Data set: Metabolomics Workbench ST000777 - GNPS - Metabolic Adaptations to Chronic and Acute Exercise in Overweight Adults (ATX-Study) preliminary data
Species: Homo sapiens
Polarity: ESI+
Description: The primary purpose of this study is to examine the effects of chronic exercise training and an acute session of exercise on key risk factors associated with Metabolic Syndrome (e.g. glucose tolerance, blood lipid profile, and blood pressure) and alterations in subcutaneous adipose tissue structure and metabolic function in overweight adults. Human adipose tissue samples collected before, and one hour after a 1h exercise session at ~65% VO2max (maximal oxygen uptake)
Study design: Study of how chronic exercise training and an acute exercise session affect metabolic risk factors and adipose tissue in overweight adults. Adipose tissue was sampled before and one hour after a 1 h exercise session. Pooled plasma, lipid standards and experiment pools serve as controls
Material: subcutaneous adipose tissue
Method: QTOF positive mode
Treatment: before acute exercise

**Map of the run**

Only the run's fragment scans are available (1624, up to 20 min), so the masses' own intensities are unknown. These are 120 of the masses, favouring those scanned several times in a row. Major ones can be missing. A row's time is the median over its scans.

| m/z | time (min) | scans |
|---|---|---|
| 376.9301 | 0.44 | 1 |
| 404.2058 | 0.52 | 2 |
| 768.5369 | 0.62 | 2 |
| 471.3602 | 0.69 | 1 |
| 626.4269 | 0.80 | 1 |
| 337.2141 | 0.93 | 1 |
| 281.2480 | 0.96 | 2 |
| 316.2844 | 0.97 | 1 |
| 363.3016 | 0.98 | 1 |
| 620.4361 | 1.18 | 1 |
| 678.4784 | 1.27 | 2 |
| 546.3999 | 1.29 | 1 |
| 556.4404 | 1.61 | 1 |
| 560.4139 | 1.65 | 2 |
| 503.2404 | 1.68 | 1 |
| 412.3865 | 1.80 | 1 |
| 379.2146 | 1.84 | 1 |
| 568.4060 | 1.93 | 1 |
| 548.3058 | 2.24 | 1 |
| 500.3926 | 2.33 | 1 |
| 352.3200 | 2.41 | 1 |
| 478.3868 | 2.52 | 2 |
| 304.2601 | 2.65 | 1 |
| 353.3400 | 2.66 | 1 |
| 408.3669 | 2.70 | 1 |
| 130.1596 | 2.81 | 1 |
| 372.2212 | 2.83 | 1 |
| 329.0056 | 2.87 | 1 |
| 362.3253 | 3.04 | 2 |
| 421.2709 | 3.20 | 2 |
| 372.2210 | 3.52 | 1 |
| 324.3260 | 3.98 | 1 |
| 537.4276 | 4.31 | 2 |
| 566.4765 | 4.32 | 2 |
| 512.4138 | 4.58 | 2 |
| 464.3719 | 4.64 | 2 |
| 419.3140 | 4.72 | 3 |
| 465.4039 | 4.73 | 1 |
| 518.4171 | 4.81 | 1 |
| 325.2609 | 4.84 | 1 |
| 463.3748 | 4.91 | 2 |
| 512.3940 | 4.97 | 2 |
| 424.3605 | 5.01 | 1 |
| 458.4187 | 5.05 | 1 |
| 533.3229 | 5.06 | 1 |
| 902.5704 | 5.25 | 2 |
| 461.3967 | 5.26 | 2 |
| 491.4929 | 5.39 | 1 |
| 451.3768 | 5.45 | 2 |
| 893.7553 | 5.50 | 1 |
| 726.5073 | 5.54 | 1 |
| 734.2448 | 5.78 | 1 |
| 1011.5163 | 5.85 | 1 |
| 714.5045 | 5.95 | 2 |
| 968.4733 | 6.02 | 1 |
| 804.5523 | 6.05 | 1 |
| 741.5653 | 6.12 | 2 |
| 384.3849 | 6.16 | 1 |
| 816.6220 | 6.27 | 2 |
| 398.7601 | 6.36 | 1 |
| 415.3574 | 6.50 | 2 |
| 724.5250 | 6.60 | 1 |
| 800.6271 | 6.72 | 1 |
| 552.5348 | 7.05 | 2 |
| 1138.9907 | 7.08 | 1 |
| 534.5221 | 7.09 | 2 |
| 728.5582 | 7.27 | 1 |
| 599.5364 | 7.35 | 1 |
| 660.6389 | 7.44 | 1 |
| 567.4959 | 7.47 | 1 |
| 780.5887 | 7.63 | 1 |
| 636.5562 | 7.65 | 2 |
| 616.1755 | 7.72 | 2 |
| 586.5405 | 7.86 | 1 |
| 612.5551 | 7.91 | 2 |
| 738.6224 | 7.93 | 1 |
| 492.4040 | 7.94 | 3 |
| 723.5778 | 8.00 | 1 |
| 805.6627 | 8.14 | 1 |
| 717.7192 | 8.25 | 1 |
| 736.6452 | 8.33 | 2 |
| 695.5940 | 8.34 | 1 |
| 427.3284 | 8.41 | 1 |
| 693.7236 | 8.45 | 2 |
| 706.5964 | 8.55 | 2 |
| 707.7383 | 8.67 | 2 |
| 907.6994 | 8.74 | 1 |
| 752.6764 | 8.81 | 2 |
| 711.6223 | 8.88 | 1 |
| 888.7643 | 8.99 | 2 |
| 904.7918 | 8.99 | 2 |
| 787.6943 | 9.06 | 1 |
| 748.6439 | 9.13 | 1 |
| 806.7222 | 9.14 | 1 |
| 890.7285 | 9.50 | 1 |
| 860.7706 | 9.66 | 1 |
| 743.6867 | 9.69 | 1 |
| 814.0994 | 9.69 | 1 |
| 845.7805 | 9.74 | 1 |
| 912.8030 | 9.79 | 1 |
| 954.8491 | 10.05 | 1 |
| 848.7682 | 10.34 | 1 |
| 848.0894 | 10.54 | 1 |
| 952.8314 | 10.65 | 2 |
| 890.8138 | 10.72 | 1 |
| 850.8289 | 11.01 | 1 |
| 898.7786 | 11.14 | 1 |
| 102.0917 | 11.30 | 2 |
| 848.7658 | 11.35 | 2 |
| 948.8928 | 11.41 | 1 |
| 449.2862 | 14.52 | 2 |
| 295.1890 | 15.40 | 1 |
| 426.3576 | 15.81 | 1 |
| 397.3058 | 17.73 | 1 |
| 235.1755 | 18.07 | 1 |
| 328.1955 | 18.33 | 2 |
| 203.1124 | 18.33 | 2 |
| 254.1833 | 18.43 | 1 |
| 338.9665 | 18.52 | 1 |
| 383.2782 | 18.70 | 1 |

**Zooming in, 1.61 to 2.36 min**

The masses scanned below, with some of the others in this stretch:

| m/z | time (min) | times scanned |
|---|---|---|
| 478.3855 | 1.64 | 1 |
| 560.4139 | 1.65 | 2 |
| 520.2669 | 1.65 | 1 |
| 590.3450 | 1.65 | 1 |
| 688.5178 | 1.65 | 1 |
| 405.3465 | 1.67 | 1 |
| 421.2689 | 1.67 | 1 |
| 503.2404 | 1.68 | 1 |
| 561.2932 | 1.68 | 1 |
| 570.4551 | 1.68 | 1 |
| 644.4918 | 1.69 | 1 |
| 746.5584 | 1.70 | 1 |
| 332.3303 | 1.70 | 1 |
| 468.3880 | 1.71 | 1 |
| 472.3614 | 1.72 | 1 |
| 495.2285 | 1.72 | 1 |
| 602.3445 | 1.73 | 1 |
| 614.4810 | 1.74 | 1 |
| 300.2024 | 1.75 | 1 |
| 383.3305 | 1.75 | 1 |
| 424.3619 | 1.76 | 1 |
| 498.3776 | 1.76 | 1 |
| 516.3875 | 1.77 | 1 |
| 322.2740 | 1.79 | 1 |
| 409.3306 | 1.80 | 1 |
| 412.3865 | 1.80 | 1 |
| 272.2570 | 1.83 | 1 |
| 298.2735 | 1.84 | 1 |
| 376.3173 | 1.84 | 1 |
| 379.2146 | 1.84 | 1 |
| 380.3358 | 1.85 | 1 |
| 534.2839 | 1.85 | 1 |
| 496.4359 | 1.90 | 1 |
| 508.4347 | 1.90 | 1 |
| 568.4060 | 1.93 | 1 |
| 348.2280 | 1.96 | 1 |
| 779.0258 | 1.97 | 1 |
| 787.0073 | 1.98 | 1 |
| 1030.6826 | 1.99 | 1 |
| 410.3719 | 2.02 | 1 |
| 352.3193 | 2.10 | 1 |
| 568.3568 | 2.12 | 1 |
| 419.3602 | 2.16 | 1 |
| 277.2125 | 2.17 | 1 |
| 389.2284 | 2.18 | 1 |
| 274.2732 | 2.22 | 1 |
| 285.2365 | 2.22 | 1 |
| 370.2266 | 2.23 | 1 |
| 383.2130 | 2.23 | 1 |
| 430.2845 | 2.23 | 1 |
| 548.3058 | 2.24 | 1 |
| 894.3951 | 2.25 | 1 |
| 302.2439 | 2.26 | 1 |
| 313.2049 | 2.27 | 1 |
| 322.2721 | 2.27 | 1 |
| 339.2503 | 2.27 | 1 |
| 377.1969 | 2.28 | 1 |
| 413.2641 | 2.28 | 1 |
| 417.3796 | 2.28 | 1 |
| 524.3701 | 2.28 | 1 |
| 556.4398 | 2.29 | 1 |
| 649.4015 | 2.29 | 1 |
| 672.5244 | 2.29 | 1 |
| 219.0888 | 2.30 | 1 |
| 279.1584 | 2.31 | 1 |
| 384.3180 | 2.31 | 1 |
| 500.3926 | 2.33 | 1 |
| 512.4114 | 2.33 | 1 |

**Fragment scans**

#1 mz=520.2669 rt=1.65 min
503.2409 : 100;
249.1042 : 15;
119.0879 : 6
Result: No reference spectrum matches. Tentative formulas, best first: C23H42N3O8S+, score 0.34. Losses from the precursor: NH3 to 503.2409.

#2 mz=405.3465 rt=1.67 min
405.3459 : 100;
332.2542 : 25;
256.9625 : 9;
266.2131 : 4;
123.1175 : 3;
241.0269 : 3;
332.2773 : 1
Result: Composition C25H45N2O2+; not identified further. This scan alone may not settle the call.

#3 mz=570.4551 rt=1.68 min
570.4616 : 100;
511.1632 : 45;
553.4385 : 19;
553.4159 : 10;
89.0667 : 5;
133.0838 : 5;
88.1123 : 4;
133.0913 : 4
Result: Tentative composition C29H64NO9+. This scan alone may not settle the call.

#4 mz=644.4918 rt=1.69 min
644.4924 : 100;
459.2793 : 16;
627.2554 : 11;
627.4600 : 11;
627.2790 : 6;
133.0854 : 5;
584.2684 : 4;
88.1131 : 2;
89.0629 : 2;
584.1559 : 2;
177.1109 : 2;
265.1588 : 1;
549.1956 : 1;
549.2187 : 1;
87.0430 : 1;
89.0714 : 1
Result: Tentative composition C32H70NO11+. This scan alone may not settle the call.

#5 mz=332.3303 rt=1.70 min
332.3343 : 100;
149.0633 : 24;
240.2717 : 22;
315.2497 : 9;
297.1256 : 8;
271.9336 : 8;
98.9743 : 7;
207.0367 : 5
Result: Tentative composition C23H42N+.

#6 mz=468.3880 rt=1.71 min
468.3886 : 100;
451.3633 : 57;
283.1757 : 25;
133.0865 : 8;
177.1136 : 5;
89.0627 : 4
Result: Tentatively Hexaethylene glycol monododecyl ether, CCCCCCCCCCCCOCCOCCOCCOCCOCCOCCO or a related isomer (C24H50O7, [M+NH4]+). Estimated probability 0.51. Likely class: Organooxygen compounds.
Assigned peaks: 468.3886: precursor; 451.3633: C24H51O7+ loss of NH3; 283.1757: C12H27O7+
Chance of each structure for C24H50O7 [M+NH4]+: Hexaethylene glycol monododecyl ether, CCCCCCCCCCCCOCCOCCOCCOCCOCCOCCO, p=0.26; CCCCCCCCCCC(C)OCCOCCOCCOCCOCCOCCO (in silico), p=0.04; CCCCCCCC(CCCC)OCCOCCOCCOCCOCCOCCO, p=0.03; something else, p=0.67

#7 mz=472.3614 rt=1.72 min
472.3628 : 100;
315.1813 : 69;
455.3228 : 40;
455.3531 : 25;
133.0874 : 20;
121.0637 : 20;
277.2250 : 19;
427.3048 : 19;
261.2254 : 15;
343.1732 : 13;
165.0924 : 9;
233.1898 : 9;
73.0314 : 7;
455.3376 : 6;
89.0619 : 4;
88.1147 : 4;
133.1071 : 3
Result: Tentative composition C26H50NO6+. This spectrum alone may not be enough to confirm it. Estimated probability 0.64.
Assigned peaks: 472.3628: precursor; 455.3376: C26H47O6+ loss of NH3; 427.3048: C24H43O6+ loss of C2H7N; 315.1813: C16H27O6+; 233.1898: C16H25O+; 165.0924: C10H13O2+; 121.0637: C8H9O+

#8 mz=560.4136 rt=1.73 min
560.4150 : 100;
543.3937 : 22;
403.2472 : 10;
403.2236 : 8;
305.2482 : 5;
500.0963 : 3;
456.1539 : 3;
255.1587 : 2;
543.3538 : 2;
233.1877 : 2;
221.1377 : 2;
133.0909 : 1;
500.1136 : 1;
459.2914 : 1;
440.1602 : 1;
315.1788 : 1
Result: Likely formula C30H54O8 ([M+NH4]+, ion C30H58NO8+). This scan alone may not settle the call. Estimated probability 0.84.
Assigned peaks: 560.4150: precursor; 543.3937: C30H55O8+ loss of NH3; 315.1788: C16H27O6+; 305.2482: C20H33O2+; 255.1587: C14H23O4+
Chance of each structure for C30H54O8 [M+NH4]+: CCCCCCCCCCc1ccc(OCCOCCOCCOCCOCCOCCOCCO)cc1 (in silico), p=0.09; CCCCCCCC(C)(C)c1ccc(OCCOCCOCCOCCOCCOCCOCCO)cc1 (in silico), p=0.03; something else, p=0.88

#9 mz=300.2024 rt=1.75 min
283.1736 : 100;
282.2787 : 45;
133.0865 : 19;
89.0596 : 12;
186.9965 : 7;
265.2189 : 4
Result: [M+NH4]+ of C12H26O7; best candidate, uncertain: Hexaethylene glycol, OCCOCCOCCOCCOCCOCCO. Estimated probability 0.69.
Assigned peaks: 283.1736: C12H27O7+ loss of NH3; 133.0865: C6H13O3+; 89.0596: C4H9O2+
Chance of each structure for C12H26O7 [M+NH4]+: Hexaethylene glycol, OCCOCCOCCOCCOCCOCCO, p=0.69; something else, p=0.31

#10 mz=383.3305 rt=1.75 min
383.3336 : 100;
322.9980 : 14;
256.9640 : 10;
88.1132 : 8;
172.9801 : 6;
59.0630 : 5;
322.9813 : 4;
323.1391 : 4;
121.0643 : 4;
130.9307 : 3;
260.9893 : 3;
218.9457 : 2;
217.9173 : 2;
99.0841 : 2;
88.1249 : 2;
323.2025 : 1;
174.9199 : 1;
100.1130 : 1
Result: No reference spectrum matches. Formula: undetermined. Small ions: 100.1130 C6H14N+, 88.1132 C5H14N+.

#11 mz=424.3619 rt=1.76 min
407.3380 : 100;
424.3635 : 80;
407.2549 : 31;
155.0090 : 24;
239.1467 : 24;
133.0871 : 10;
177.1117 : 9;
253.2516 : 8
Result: [M+NH4]+ of C22H46O6; probably Laureth-5, CCCCCCCCCCCCOCCOCCOCCOCCOCCO or a near isomer. Estimated probability 0.77. Likely class: Organooxygen compounds.
Assigned peaks: 424.3635: precursor; 407.3380: C22H47O6+ loss of NH3

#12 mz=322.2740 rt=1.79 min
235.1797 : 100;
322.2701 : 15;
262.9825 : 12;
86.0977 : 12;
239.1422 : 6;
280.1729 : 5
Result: Tentative composition C20H36NO2+. This scan alone may not settle the call. Some main peaks are unassigned, so the spectrum may be mixed.

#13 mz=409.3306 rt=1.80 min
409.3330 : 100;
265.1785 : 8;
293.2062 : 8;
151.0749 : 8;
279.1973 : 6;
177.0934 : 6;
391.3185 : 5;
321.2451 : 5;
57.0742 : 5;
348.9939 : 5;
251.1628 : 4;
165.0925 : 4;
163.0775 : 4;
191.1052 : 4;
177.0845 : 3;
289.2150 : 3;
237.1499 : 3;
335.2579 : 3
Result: Tentative composition C25H45O4+.

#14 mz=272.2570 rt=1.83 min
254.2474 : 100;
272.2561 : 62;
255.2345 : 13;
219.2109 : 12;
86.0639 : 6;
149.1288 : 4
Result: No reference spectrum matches. Tentative formulas, best first: C16H34NO2+, score 0.91. Top candidate: [M+H]+ of C16H33NO2. Under C16H34NO2+: assigned product ions: 254.2474 C16H32NO+, 219.2109 C16H27+. Losses from the precursor: H2O to 254.2474.

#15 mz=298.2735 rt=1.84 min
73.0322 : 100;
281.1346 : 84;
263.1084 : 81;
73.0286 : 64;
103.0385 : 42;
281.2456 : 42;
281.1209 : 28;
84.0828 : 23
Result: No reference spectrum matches. Formula: undetermined. Small ions: 73.0286 C3H5O2+.

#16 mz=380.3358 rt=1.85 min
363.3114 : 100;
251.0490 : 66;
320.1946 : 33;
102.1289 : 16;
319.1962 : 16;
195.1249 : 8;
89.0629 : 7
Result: [M+NH4]+ of C20H42O5; probably 3,6,9,12-Tetraoxatetracosan-1-ol, CCCCCCCCCCCCOCCOCCOCCOCCO or a near isomer. Estimated probability 0.78.
Assigned peaks: 363.3114: C20H43O5+ loss of NH3

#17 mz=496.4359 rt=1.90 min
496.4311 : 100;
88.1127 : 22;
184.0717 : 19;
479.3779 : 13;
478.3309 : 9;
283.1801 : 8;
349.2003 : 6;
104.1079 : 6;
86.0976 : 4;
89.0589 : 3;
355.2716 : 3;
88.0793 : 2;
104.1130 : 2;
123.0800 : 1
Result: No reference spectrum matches. Formula: undetermined. Small ions: 104.1079 C5H14NO+, 89.0589 C4H9O2+, 88.1127 C5H14N+, 86.0976 C5H12N+. Possible markers: 104.1079 (choline).

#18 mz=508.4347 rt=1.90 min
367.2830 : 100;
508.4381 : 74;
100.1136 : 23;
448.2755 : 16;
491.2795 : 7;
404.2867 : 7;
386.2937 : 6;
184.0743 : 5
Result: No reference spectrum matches. Tentative formulas, best first: C31H58NO4+, score 0.13.

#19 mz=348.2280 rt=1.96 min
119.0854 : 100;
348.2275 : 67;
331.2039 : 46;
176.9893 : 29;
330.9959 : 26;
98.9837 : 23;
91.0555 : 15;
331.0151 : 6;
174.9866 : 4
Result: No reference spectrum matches. Formula: undetermined. Losses from the precursor: NH3 to 331.2039. Small ions: 119.0854 C9H11+, 91.0555 C7H7+.

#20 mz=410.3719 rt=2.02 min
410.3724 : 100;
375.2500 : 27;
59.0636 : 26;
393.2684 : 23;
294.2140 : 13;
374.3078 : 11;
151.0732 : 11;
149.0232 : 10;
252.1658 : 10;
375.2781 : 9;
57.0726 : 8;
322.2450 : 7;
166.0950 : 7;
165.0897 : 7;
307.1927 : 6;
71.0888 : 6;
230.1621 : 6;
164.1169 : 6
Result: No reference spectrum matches. Formula: undetermined.

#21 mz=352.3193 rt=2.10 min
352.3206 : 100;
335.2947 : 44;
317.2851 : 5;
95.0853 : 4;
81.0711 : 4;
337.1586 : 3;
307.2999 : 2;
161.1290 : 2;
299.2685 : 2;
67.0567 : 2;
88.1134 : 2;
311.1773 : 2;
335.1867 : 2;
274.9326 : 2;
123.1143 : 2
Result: Tentative composition C22H42NO2+. This scan alone may not settle the call. Estimated probability 0.75.
Assigned peaks: 352.3206: precursor; 335.2947: C22H39O2+ loss of NH3; 317.2851: C22H37O+ loss of H2O + NH3; 307.2999: C21H39O+ loss of CH3NO; 95.0853: C7H11+; 88.1134: C5H14N+; 81.0711: C6H9+

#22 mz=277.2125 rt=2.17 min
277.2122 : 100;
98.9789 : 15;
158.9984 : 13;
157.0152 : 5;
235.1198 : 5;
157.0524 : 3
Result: Composition C16H30NaO2+; not identified further. This ion alone may not settle the call.

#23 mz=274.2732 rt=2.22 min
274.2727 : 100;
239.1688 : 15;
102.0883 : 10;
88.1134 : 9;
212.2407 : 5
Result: Composition C16H36NO2+; not identified further.

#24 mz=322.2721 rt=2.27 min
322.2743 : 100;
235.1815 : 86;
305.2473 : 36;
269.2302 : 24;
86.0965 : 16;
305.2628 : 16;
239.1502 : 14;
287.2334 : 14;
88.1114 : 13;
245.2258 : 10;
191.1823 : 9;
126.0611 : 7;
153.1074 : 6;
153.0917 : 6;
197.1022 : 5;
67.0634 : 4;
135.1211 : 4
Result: Tentative composition C18H37NNaO2+. This ion alone may not settle the call.

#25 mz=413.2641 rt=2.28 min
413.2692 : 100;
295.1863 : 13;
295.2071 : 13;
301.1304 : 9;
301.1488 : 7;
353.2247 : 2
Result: Tentative composition C24H38NaO4+. Estimated probability 0.51.
Assigned peaks: 413.2692: precursor; 295.2071: C21H27O+; 295.1863: C15H28NaO4+

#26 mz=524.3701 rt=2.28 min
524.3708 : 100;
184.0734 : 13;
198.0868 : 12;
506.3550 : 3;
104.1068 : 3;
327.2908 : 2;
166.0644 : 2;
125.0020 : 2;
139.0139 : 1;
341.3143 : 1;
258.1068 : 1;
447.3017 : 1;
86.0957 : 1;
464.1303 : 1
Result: Level 3: LPC 18:0 | C26H54NO7P | [M+H]+. Branching and the place of the chain on the backbone are not determined.
Assigned peaks: 524.3708: precursor; 327.2908: C20H39O3+; 184.0734: C5H15NO4P+; 166.0644: C12H8N+; 104.1068: C5H14NO+; 86.0957: C5H12N+

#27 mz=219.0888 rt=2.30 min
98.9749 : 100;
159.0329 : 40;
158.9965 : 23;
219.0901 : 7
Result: Likely metal adduct ion. Estimated probability 0.71.

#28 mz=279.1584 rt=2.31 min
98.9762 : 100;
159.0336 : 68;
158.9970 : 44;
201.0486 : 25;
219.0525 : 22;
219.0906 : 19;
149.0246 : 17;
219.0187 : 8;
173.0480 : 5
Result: Probably not a sample metabolite as such: calcium adduct ion, CaC10H27N2O4+. Estimated probability 0.73.

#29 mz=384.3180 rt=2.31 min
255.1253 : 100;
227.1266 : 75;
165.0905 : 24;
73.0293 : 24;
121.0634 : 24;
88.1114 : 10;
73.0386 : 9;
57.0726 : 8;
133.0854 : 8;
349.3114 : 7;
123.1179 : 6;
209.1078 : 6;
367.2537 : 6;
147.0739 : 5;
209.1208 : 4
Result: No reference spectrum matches. Formula: undetermined. Small ions: 123.1179 C9H15+, 88.1114 C5H14N+, 73.0386 C2H5N2O+, 73.0293 C3H5O2+.

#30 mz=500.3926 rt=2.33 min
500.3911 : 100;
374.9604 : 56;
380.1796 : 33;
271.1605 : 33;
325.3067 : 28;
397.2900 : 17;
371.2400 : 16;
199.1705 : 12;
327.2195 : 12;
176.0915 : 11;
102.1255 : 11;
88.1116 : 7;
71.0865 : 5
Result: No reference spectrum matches. Formula: undetermined. Small ions: 88.1116 C5H14N+, 71.0865 C5H11+.

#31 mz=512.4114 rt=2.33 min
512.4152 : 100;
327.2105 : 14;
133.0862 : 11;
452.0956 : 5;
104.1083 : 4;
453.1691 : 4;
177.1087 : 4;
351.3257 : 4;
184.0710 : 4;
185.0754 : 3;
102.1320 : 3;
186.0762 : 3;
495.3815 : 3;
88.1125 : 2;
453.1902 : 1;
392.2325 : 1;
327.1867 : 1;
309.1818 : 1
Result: Tentative composition C26H58NO8+. This scan alone may not settle the call.

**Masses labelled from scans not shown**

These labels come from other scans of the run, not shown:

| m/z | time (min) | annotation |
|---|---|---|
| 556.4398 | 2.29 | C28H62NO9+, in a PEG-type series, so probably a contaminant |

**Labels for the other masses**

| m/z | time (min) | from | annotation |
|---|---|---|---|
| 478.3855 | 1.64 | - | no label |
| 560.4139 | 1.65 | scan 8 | probably C30H54O8 [M+NH4]+, in a PEG-type series, so probably a contaminant |
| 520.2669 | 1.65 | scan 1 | no label |
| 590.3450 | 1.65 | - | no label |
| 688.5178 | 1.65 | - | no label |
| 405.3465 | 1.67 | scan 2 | probably C25H45N2O2+ |
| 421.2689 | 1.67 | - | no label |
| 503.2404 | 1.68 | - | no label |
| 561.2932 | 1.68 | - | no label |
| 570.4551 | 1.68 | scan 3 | tentatively C29H64NO9+ |
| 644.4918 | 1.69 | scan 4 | tentatively C32H70NO11+ |
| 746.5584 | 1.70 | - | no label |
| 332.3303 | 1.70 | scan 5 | tentatively C23H42N+ |
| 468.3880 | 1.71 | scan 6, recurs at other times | tentatively Hexaethylene glycol monododecyl ether or an isomer, C24H50O7 [M+NH4]+, usually a lab contaminant (perhaps background, or a peak's tail) |
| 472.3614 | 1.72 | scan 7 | tentatively C26H50NO6+, in a PEG-type series, so probably a contaminant |
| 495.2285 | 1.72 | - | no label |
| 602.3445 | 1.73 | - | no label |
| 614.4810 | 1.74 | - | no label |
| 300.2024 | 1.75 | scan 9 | tentatively Hexaethylene glycol, C12H26O7 [M+NH4]+, usually a lab contaminant |
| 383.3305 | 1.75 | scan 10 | no label |
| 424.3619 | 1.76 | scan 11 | likely Laureth-5 or an isomer, C22H46O6 [M+NH4]+, usually a lab contaminant |
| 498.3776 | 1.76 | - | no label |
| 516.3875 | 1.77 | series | likely a PEG-type polymer or detergent, in a series with steps of C2H4O |
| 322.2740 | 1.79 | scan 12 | tentatively C20H36NO2+ (the spectrum may be mixed) |
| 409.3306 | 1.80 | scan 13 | tentatively C25H45O4+ |
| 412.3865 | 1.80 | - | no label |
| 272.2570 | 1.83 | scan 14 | no label |
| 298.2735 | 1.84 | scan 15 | no label |
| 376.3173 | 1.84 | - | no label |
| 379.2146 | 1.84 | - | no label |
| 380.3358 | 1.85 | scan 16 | likely 3,6,9,12-Tetraoxatetracosan-1-ol or an isomer, C20H42O5 [M+NH4]+, usually a lab contaminant |
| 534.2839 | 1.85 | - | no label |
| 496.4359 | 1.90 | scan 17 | no label |
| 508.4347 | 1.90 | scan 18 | no label |
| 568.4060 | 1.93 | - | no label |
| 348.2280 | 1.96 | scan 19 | no label |
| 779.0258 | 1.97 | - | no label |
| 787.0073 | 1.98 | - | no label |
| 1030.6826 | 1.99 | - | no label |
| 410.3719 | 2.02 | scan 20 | no label |
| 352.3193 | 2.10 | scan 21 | tentatively C22H42NO2+ |
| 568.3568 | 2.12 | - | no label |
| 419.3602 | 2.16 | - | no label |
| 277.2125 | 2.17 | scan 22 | probably C16H30NaO2+ |
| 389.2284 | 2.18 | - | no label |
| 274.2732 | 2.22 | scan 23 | probably C16H36NO2+ |
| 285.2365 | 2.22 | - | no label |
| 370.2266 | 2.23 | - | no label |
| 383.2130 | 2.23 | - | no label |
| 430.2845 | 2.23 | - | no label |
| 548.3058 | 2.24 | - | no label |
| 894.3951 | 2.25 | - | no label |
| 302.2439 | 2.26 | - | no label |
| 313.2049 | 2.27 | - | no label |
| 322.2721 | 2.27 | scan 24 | tentatively C18H37NNaO2+ |
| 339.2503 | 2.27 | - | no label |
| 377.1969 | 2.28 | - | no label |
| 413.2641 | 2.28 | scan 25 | tentatively C24H38NaO4+ |
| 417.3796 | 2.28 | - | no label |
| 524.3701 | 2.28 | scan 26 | LPC 18:0, C26H54NO7P [M+H]+ |
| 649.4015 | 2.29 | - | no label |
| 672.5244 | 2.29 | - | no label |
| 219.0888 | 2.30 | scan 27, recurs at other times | probably a metal adduct ion (perhaps background, or a peak's tail) |
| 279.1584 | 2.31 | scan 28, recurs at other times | probably a calcium adduct ion (perhaps background, or a peak's tail) |
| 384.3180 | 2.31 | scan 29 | no label |
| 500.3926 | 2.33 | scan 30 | no label |
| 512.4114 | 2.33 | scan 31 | tentatively C26H58NO8+, in a PEG-type series, so probably a contaminant |